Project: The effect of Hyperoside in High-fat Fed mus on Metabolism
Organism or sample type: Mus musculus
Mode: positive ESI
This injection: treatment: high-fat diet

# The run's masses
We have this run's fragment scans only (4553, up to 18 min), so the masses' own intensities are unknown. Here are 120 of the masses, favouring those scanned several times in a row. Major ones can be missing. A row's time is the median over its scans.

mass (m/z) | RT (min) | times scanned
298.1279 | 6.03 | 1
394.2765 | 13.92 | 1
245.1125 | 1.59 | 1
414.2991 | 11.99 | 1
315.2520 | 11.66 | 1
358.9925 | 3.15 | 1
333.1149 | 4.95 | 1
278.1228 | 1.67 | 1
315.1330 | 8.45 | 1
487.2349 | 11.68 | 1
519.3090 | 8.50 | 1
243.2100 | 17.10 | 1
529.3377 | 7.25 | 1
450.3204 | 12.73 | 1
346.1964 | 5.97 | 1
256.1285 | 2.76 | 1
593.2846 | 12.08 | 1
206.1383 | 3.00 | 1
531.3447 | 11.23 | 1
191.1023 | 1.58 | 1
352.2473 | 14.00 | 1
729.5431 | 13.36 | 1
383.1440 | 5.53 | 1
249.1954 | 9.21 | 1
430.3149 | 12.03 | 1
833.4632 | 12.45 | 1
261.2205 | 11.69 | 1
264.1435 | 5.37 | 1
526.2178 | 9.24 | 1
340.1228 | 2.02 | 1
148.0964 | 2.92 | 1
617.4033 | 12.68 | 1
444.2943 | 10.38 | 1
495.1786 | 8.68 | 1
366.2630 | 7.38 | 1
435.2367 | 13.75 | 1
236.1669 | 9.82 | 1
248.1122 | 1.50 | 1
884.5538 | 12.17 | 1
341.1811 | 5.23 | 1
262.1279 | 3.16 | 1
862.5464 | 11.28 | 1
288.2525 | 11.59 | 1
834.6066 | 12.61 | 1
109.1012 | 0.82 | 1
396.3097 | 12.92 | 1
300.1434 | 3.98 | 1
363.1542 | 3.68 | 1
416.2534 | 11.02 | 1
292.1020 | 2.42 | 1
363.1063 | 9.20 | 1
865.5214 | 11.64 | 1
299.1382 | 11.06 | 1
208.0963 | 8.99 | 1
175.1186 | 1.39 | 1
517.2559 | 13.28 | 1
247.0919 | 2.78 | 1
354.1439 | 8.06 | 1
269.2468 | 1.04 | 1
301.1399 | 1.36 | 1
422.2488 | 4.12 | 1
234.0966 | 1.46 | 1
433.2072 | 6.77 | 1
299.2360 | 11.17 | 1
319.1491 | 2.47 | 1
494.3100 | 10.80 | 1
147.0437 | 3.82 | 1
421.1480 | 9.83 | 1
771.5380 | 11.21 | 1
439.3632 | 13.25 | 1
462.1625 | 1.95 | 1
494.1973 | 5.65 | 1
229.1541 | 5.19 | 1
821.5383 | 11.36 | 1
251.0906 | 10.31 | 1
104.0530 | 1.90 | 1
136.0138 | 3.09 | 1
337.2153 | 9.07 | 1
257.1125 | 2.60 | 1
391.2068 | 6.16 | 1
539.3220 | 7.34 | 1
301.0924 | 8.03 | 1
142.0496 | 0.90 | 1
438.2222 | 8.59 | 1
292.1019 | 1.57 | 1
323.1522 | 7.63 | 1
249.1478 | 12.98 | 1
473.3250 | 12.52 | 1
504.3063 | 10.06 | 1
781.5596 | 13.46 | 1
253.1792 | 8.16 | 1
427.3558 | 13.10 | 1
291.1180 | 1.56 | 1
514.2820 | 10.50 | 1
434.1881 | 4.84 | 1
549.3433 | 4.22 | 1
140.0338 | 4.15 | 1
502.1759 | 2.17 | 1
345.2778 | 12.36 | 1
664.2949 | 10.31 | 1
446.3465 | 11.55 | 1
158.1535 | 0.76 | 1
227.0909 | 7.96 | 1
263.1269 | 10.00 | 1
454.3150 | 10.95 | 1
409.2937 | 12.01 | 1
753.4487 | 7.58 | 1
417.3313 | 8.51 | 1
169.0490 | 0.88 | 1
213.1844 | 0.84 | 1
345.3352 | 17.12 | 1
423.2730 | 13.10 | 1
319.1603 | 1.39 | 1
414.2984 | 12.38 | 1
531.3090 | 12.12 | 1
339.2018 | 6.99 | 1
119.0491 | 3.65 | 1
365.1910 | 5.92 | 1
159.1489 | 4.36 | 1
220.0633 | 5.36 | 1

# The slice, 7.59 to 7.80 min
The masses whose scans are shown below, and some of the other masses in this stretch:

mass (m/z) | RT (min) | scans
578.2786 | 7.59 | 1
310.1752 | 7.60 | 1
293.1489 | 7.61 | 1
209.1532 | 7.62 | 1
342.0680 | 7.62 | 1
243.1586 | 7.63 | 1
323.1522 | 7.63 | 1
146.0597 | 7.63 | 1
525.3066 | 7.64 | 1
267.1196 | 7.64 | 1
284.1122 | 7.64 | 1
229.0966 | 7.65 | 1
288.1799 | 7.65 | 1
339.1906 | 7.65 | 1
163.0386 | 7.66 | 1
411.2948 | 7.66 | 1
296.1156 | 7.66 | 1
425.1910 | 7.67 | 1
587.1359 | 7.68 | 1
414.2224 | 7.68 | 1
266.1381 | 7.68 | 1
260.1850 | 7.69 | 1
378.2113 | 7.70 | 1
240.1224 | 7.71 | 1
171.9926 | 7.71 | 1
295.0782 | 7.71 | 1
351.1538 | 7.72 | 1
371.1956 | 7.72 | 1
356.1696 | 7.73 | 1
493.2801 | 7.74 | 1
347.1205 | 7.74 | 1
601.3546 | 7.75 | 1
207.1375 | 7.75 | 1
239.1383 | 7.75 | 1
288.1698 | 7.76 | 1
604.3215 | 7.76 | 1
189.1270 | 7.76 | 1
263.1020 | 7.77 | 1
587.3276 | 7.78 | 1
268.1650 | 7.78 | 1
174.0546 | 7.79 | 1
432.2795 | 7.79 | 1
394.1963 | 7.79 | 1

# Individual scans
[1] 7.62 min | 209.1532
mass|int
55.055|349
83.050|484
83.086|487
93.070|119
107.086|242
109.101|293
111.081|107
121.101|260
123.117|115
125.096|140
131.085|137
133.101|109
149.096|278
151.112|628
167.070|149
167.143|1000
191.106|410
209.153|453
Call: The ion is C13H21O2+. (p = 1.00).
Peak assignments: m/z 55.055 C4H7+; m/z 83.050 C5H7O+; m/z 83.086 C6H11+; m/z 93.070 C7H9+; m/z 107.086 C8H11+; m/z 109.101 C8H13+; m/z 111.081 C7H11O+; m/z 121.101 C9H13+; m/z 123.117 C9H15+; m/z 125.096 C8H13O+; m/z 131.085 C10H11+; m/z 133.101 C10H13+; m/z 149.096 C10H13O+; m/z 151.112 C10H15O+; m/z 167.143 C11H19O+; m/z 209.153 precursor

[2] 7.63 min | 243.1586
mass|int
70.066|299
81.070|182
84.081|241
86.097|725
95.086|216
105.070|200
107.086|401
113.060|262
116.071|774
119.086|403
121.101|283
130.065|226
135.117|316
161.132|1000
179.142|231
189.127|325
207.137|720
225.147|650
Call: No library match. Formula: undetermined. Mass differences fit 2 H2O to 207.137, 3 H2O to 189.127, CH2O2 + H2O to 179.142. Fragments with one fitting formula: 135.117 C10H15+, 130.065 C9H8N+, 121.101 C9H13+, 113.060 C6H9O2+, 107.086 C8H11+, 95.086 C7H11+, 86.097 C5H12N+, 81.070 C6H9+.

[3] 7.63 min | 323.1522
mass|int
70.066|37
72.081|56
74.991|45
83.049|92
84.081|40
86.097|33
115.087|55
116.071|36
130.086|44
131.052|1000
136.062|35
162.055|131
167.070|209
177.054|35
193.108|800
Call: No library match. Formula: undetermined. Fragments with one fitting formula: 115.087 C5H11N2O+, 83.049 C5H7O+.

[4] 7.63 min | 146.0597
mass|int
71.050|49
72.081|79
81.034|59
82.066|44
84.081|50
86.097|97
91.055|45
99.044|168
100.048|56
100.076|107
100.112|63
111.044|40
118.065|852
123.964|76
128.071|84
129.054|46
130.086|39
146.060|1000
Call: The ion is C9H8NO+. (p = 0.93).
Peak assignments: m/z 81.034 C5H5O+; m/z 91.055 C7H7+; m/z 118.065 C8H8N+; m/z 146.060 precursor

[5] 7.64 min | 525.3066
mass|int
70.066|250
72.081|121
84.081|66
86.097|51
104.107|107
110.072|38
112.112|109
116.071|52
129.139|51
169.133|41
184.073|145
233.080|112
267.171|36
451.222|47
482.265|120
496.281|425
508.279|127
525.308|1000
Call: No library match. Formula: undetermined. Fragments with one fitting formula: 169.133 C9H17N2O+, 129.139 C7H17N2+, 116.071 C5H10NO2+, 112.112 C7H14N+, 110.072 C5H8N3+, 104.107 C5H14NO+, 86.097 C5H12N+.

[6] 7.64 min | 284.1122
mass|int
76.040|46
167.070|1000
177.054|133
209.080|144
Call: Tentative composition C13H18NO6+. (p = 0.83).
Peak assignments: m/z 76.040 C2H6NO2+; m/z 167.070 C9H11O3+; m/z 177.054 C10H9O3+; m/z 209.080 C11H13O4+

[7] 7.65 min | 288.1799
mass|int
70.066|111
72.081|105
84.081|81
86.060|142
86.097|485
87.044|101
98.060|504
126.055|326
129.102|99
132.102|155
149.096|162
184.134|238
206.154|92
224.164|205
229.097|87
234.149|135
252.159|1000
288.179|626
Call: Ion C14H26NO5+, likely [M+H]+ of C14H25NO5; structure open. (p = 0.85).
Peak assignments: m/z 70.066 C4H8N+; m/z 72.081 C4H10N+; m/z 84.081 C5H10N+; m/z 86.060 C4H8NO+; m/z 86.097 C5H12N+; m/z 87.044 C4H7O2+; m/z 98.060 C5H8NO+; m/z 126.055 C6H8NO2+; m/z 132.102 C6H14NO2+; m/z 149.096 C10H13O+; m/z 184.134 C10H18NO2+; m/z 206.154 C13H20NO+; m/z 224.164 C13H22NO2+; m/z 234.149 C14H20NO2+; m/z 252.159 C14H22NO3+; m/z 288.179 precursor

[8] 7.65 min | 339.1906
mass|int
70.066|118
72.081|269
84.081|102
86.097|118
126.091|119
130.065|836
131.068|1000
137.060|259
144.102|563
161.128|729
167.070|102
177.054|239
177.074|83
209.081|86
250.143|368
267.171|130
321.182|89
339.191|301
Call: Tentative composition C17H27N2O5+. (p = 0.55).
Peak assignments: m/z 70.066 C4H8N+; m/z 72.081 C4H10N+; m/z 84.081 C5H10N+; m/z 86.097 C5H12N+; m/z 126.091 C7H12NO+; m/z 130.065 C9H8N+; m/z 137.060 C8H9O2+; m/z 144.102 C7H14NO2+; m/z 161.128 C7H17N2O2+; m/z 167.070 C9H11O3+; m/z 177.054 C10H9O3+; m/z 209.081 C11H13O4+; m/z 250.143 C14H20NO3+; m/z 267.171 C14H23N2O3+; m/z 339.191 precursor

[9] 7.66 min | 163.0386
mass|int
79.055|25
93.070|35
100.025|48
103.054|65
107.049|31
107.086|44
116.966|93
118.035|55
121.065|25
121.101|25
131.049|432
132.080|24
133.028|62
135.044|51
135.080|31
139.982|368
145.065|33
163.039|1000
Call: The ion is C9H7O3+.

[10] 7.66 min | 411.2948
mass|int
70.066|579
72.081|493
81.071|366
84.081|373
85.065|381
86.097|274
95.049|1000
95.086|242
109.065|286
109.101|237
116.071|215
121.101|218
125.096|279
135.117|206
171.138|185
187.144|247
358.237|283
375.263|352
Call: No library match. Formula: undetermined. Fragments with one fitting formula: 171.138 C10H19O2+, 135.117 C10H15+, 125.096 C8H13O+, 121.101 C9H13+, 116.071 C5H10NO2+, 109.101 C8H13+, 109.065 C7H9O+, 95.049 C6H7O+.

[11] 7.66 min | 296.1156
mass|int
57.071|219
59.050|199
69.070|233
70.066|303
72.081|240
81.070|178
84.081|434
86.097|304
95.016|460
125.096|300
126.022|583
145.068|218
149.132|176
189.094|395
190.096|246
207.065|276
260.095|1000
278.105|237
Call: Tentative composition C11H22NO6S+. (p = 0.55).
Chance of each structure for C11H21NO6S [M+H]+: azelaoyltaurine, O=C(O)CCCCCCCC(=O)NCCS(=O)(=O)O (21%); something else (79%)
Peak assignments: m/z 57.071 C4H9+; m/z 59.050 C3H7O+; m/z 69.070 C5H9+; m/z 70.066 C4H8N+; m/z 72.081 C4H10N+; m/z 81.070 C6H9+; m/z 84.081 C5H10N+; m/z 86.097 C5H12N+; m/z 95.016 C2H7O2S+; m/z 125.096 C8H13O+; m/z 126.022 C2H8NO3S+; m/z 145.068 C7H13OS+; m/z 149.132 C11H17+; m/z 189.094 C9H17O2S+; m/z 260.095 C11H18NO4S+; m/z 278.105 C11H20NO5S+

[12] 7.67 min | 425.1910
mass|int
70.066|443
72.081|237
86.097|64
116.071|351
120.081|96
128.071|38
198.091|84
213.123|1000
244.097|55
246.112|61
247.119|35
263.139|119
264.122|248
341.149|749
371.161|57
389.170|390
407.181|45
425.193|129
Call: Ion C20H29N2O8+, likely [M+H]+ of C20H28N2O8; structure open. (p = 0.97).
Chance of each structure for C20H28N2O8 [M+H]+: O=C(CNC(Cc1ccccc1)C(=O)N1CCCC1C(=O)O)C(O)C(O)C(O)CO (in silico) (9%); O=C(O)C1CCCN1C(=O)C(Cc1ccccc1)NCC1(O)OC(CO)C(O)C1O (in silico) (3%); something else (88%)
Peak assignments: m/z 70.066 C4H8N+; m/z 72.081 C4H10N+; m/z 86.097 C5H12N+; m/z 116.071 C5H10NO2+; m/z 120.081 C8H10N+; m/z 198.091 C13H12NO+; m/z 213.123 C10H17N2O3+; m/z 244.097 C14H14NO3+; m/z 246.112 C14H16NO3+; m/z 263.139 C14H19N2O3+; m/z 264.122 C14H18NO4+; m/z 341.149 C19H21N2O4+; m/z 389.170 C20H25N2O6+; m/z 407.181 C20H27N2O7+; m/z 425.193 precursor

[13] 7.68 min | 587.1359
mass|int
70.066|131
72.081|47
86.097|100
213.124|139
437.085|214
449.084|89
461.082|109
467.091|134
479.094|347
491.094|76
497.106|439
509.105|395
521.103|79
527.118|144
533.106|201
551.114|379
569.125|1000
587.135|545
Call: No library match. Formula: undetermined. Mass differences fit H2O to 569.125, 3 H2O to 533.106.

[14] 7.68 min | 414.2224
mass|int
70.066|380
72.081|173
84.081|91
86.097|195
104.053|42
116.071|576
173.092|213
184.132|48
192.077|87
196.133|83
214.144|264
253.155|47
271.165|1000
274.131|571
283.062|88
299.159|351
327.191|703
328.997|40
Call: Ion C19H32N3O7+, likely [M+H]+ of C19H31N3O7; structure open. (p = 0.82). Class: Carboxylic acids and derivatives.
Peak assignments: m/z 70.066 C4H8N+; m/z 72.081 C4H10N+; m/z 84.081 C5H10N+; m/z 86.097 C5H12N+; m/z 116.071 C5H10NO2+; m/z 173.092 C7H13N2O3+; m/z 184.132 C10H18NO2+; m/z 192.077 C9H10N3O2+; m/z 196.133 C11H18NO2+; m/z 214.144 C11H20NO3+; m/z 253.155 C13H21N2O3+; m/z 271.165 C13H23N2O4+; m/z 299.159 C14H23N2O5+; m/z 327.191 C16H27N2O5+

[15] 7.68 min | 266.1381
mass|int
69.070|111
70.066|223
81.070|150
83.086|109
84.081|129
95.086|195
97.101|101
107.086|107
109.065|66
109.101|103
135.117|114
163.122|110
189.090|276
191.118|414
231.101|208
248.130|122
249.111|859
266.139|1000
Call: The ion is C14H20NO4+. (p = 0.99).
Peak assignments: m/z 69.070 C5H9+; m/z 81.070 C6H9+; m/z 83.086 C6H11+; m/z 95.086 C7H11+; m/z 97.101 C7H13+; m/z 107.086 C8H11+; m/z 109.065 C7H9O+; m/z 109.101 C8H13+; m/z 135.117 C10H15+; m/z 189.090 C12H13O2+; m/z 231.101 C14H15O3+; m/z 249.111 C14H17O4+; m/z 266.139 precursor

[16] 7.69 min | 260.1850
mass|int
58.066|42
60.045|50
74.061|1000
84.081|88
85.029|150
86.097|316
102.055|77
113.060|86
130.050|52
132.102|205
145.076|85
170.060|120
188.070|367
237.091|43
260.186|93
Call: The ion is C13H26NO4+. (p = 1.00). Class: Carboxylic acids and derivatives.
Peak assignments: m/z 58.066 C3H8N+; m/z 60.045 C2H6NO+; m/z 74.061 C3H8NO+; m/z 84.081 C5H10N+; m/z 85.029 C4H5O2+; m/z 86.097 C5H12N+; m/z 102.055 C4H8NO2+; m/z 113.060 C6H9O2+; m/z 130.050 C5H8NO3+; m/z 132.102 C6H14NO2+; m/z 260.186 precursor

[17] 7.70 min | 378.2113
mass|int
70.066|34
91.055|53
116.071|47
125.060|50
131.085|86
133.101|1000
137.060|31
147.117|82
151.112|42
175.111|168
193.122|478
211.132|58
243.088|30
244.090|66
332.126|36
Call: Ion C17H32NO8+, likely [M+NH4]+ of C17H28O8; structure open. (p = 0.93).
Peak assignments: m/z 91.055 C7H7+; m/z 125.060 C7H9O2+; m/z 131.085 C10H11+; m/z 133.101 C10H13+; m/z 147.117 C11H15+; m/z 151.112 C10H15O+; m/z 175.111 C12H15O+; m/z 193.122 C12H17O2+; m/z 211.132 C12H19O3+

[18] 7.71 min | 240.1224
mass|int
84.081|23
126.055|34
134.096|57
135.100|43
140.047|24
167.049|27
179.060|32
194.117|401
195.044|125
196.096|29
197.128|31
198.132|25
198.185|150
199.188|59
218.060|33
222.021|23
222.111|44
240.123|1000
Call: The ion is C12H18NO4+. (p = 0.95).
Peak assignments: m/z 84.081 C5H10N+; m/z 126.055 C6H8NO2+; m/z 134.096 C9H12N+; m/z 194.117 C11H16NO2+; m/z 196.096 C10H14NO3+; m/z 222.111 C12H16NO3+; m/z 240.123 precursor

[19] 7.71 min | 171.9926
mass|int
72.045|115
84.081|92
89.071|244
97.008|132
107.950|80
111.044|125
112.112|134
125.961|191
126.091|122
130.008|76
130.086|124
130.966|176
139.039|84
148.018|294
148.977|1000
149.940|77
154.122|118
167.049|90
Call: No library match. Formula: undetermined.

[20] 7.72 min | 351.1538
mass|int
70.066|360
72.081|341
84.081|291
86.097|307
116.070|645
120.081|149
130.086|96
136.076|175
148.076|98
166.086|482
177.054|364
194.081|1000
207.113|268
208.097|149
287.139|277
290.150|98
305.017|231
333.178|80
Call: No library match. Candidate ion formulas, none certain: C17H23N2O6+ 0.36. Mass differences fit CH2O2 + H2O to 287.139. Fragments with one fitting formula: 166.086 C9H12NO2+, 136.076 C8H10NO+, 130.086 C6H12NO2+, 120.081 C8H10N+, 116.070 C5H10NO2+, 84.081 C5H10N+.

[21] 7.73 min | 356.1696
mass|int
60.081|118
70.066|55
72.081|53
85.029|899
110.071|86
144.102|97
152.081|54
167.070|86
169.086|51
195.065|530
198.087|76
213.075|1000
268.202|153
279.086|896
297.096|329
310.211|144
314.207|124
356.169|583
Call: Ion C17H26NO7+, likely [M+H]+ of C17H25NO7; structure open. (p = 0.70).
Peak assignments: m/z 60.081 C3H10N+; m/z 70.066 C4H8N+; m/z 72.081 C4H10N+; m/z 85.029 C4H5O2+; m/z 144.102 C7H14NO2+; m/z 167.070 C9H11O3+; m/z 169.086 C9H13O3+; m/z 195.065 C10H11O4+; m/z 213.075 C10H13O5+; m/z 279.086 C14H15O6+; m/z 297.096 C14H17O7+; m/z 356.169 precursor

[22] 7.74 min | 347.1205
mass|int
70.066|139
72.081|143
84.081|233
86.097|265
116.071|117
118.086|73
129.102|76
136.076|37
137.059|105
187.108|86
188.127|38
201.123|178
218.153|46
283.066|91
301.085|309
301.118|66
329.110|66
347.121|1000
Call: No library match. Formula: undetermined. Mass differences fit H2O to 329.110. Fragments with one fitting formula: 136.076 C8H10NO+, 129.102 C6H13N2O+, 118.086 C5H12NO2+, 116.071 C5H10NO2+, 86.097 C5H12N+, 84.081 C5H10N+.

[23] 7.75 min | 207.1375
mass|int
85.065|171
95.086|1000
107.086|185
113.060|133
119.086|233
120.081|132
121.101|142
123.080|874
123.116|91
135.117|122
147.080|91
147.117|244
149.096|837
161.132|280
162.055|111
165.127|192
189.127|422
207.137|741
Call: Ion C13H19O2+; neutral C13H18O2, RDBE 5; structure open.
Peak assignments: m/z 85.065 C5H9O+; m/z 95.086 C7H11+; m/z 107.086 C8H11+; m/z 113.060 C6H9O2+; m/z 119.086 C9H11+; m/z 121.101 C9H13+; m/z 123.080 C8H11O+; m/z 123.116 C9H15+; m/z 135.117 C10H15+; m/z 147.080 C10H11O+; m/z 147.117 C11H15+; m/z 149.096 C10H13O+; m/z 161.132 C12H17+; m/z 165.127 C11H17O+; m/z 189.127 C13H17O+; m/z 207.137 precursor

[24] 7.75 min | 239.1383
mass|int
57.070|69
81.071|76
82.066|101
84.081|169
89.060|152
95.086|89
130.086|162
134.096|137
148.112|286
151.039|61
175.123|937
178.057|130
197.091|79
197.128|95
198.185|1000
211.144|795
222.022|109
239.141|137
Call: Tentative composition C12H19N2O3+. (p = 0.82).
Chance of each structure for C12H18N2O3 [M+H]+: 2-amino-6-(2-formyl-5-methylpyrrol-1-yl)hexanoic acid, Cc1ccc(C=O)n1CCCCC(N)C(=O)O (in silico) (19%); something else (81%)
Peak assignments: m/z 57.070 C4H9+; m/z 81.071 C6H9+; m/z 82.066 C5H8N+; m/z 84.081 C5H10N+; m/z 95.086 C7H11+; m/z 130.086 C6H12NO2+; m/z 134.096 C9H12N+; m/z 148.112 C10H14N+; m/z 151.039 C8H7O3+; m/z 175.123 C11H15N2+; m/z 197.091 C9H13N2O3+; m/z 197.128 C10H17N2O2+; m/z 211.144 C11H19N2O2+; m/z 239.141 precursor

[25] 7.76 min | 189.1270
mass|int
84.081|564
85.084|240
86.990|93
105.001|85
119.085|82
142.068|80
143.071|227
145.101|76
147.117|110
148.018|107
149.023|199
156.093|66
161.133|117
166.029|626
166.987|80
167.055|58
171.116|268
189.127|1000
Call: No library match. Formula: undetermined. Mass differences fit H2O to 171.116, CO to 161.133, C2H2O to 147.117. Fragments with one fitting formula: 171.116 C13H15+, 161.133 C12H17+, 147.117 C11H15+, 145.101 C11H13+, 119.085 C9H11+.

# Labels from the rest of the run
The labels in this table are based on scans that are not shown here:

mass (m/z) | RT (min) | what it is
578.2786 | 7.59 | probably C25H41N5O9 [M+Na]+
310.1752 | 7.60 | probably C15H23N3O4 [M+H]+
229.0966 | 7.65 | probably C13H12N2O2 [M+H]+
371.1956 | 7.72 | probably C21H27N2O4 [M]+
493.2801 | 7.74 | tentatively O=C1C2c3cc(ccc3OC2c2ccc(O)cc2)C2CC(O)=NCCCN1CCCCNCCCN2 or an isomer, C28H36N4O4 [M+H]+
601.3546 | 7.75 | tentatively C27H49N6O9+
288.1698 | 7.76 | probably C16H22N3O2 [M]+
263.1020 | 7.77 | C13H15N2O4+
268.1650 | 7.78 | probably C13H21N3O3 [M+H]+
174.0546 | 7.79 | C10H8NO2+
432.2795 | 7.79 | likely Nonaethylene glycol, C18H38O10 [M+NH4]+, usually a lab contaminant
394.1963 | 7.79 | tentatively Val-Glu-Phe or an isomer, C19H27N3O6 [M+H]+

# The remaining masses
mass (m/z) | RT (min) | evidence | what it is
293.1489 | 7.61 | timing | probably [M+H-NH3]+ of the molecule that gives 310.1752 (C15H23N3O4)
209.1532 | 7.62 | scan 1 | C13H21O2+
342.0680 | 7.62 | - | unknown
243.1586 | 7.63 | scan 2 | unknown
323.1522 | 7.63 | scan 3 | unknown
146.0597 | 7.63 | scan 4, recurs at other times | C9H8NO+ (perhaps background, or a peak's tail)
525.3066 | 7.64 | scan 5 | unknown
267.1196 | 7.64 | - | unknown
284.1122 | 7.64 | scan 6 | tentatively C13H18NO6+
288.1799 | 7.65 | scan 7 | probably C14H25NO5 [M+H]+
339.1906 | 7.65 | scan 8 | tentatively C17H27N2O5+
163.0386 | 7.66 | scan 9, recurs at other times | probably C9H7O3+ (perhaps background, or a peak's tail)
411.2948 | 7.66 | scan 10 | unknown
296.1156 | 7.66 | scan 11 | tentatively C11H22NO6S+
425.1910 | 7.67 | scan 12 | probably C20H28N2O8 [M+H]+
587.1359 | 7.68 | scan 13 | unknown
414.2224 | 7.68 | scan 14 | probably C19H31N3O7 [M+H]+
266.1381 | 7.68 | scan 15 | C14H20NO4+
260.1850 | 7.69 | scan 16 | C13H26NO4+
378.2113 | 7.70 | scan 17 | probably C17H28O8 [M+NH4]+
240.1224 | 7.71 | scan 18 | C12H18NO4+
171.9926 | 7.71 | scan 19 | unknown
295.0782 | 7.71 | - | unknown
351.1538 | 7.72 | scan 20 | unknown
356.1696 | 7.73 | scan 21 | probably C17H25NO7 [M+H]+
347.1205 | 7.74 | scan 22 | unknown
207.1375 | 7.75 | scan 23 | C13H19O2+
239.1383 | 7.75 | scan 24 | tentatively C12H19N2O3+
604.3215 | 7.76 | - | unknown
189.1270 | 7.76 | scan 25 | unknown
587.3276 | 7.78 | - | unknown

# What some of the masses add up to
- At 7.60 min, 2 masses probably come from one molecule, C15H23N3O4: 310.1752 [M+H]+ and 293.1489 [M+H-NH3]+.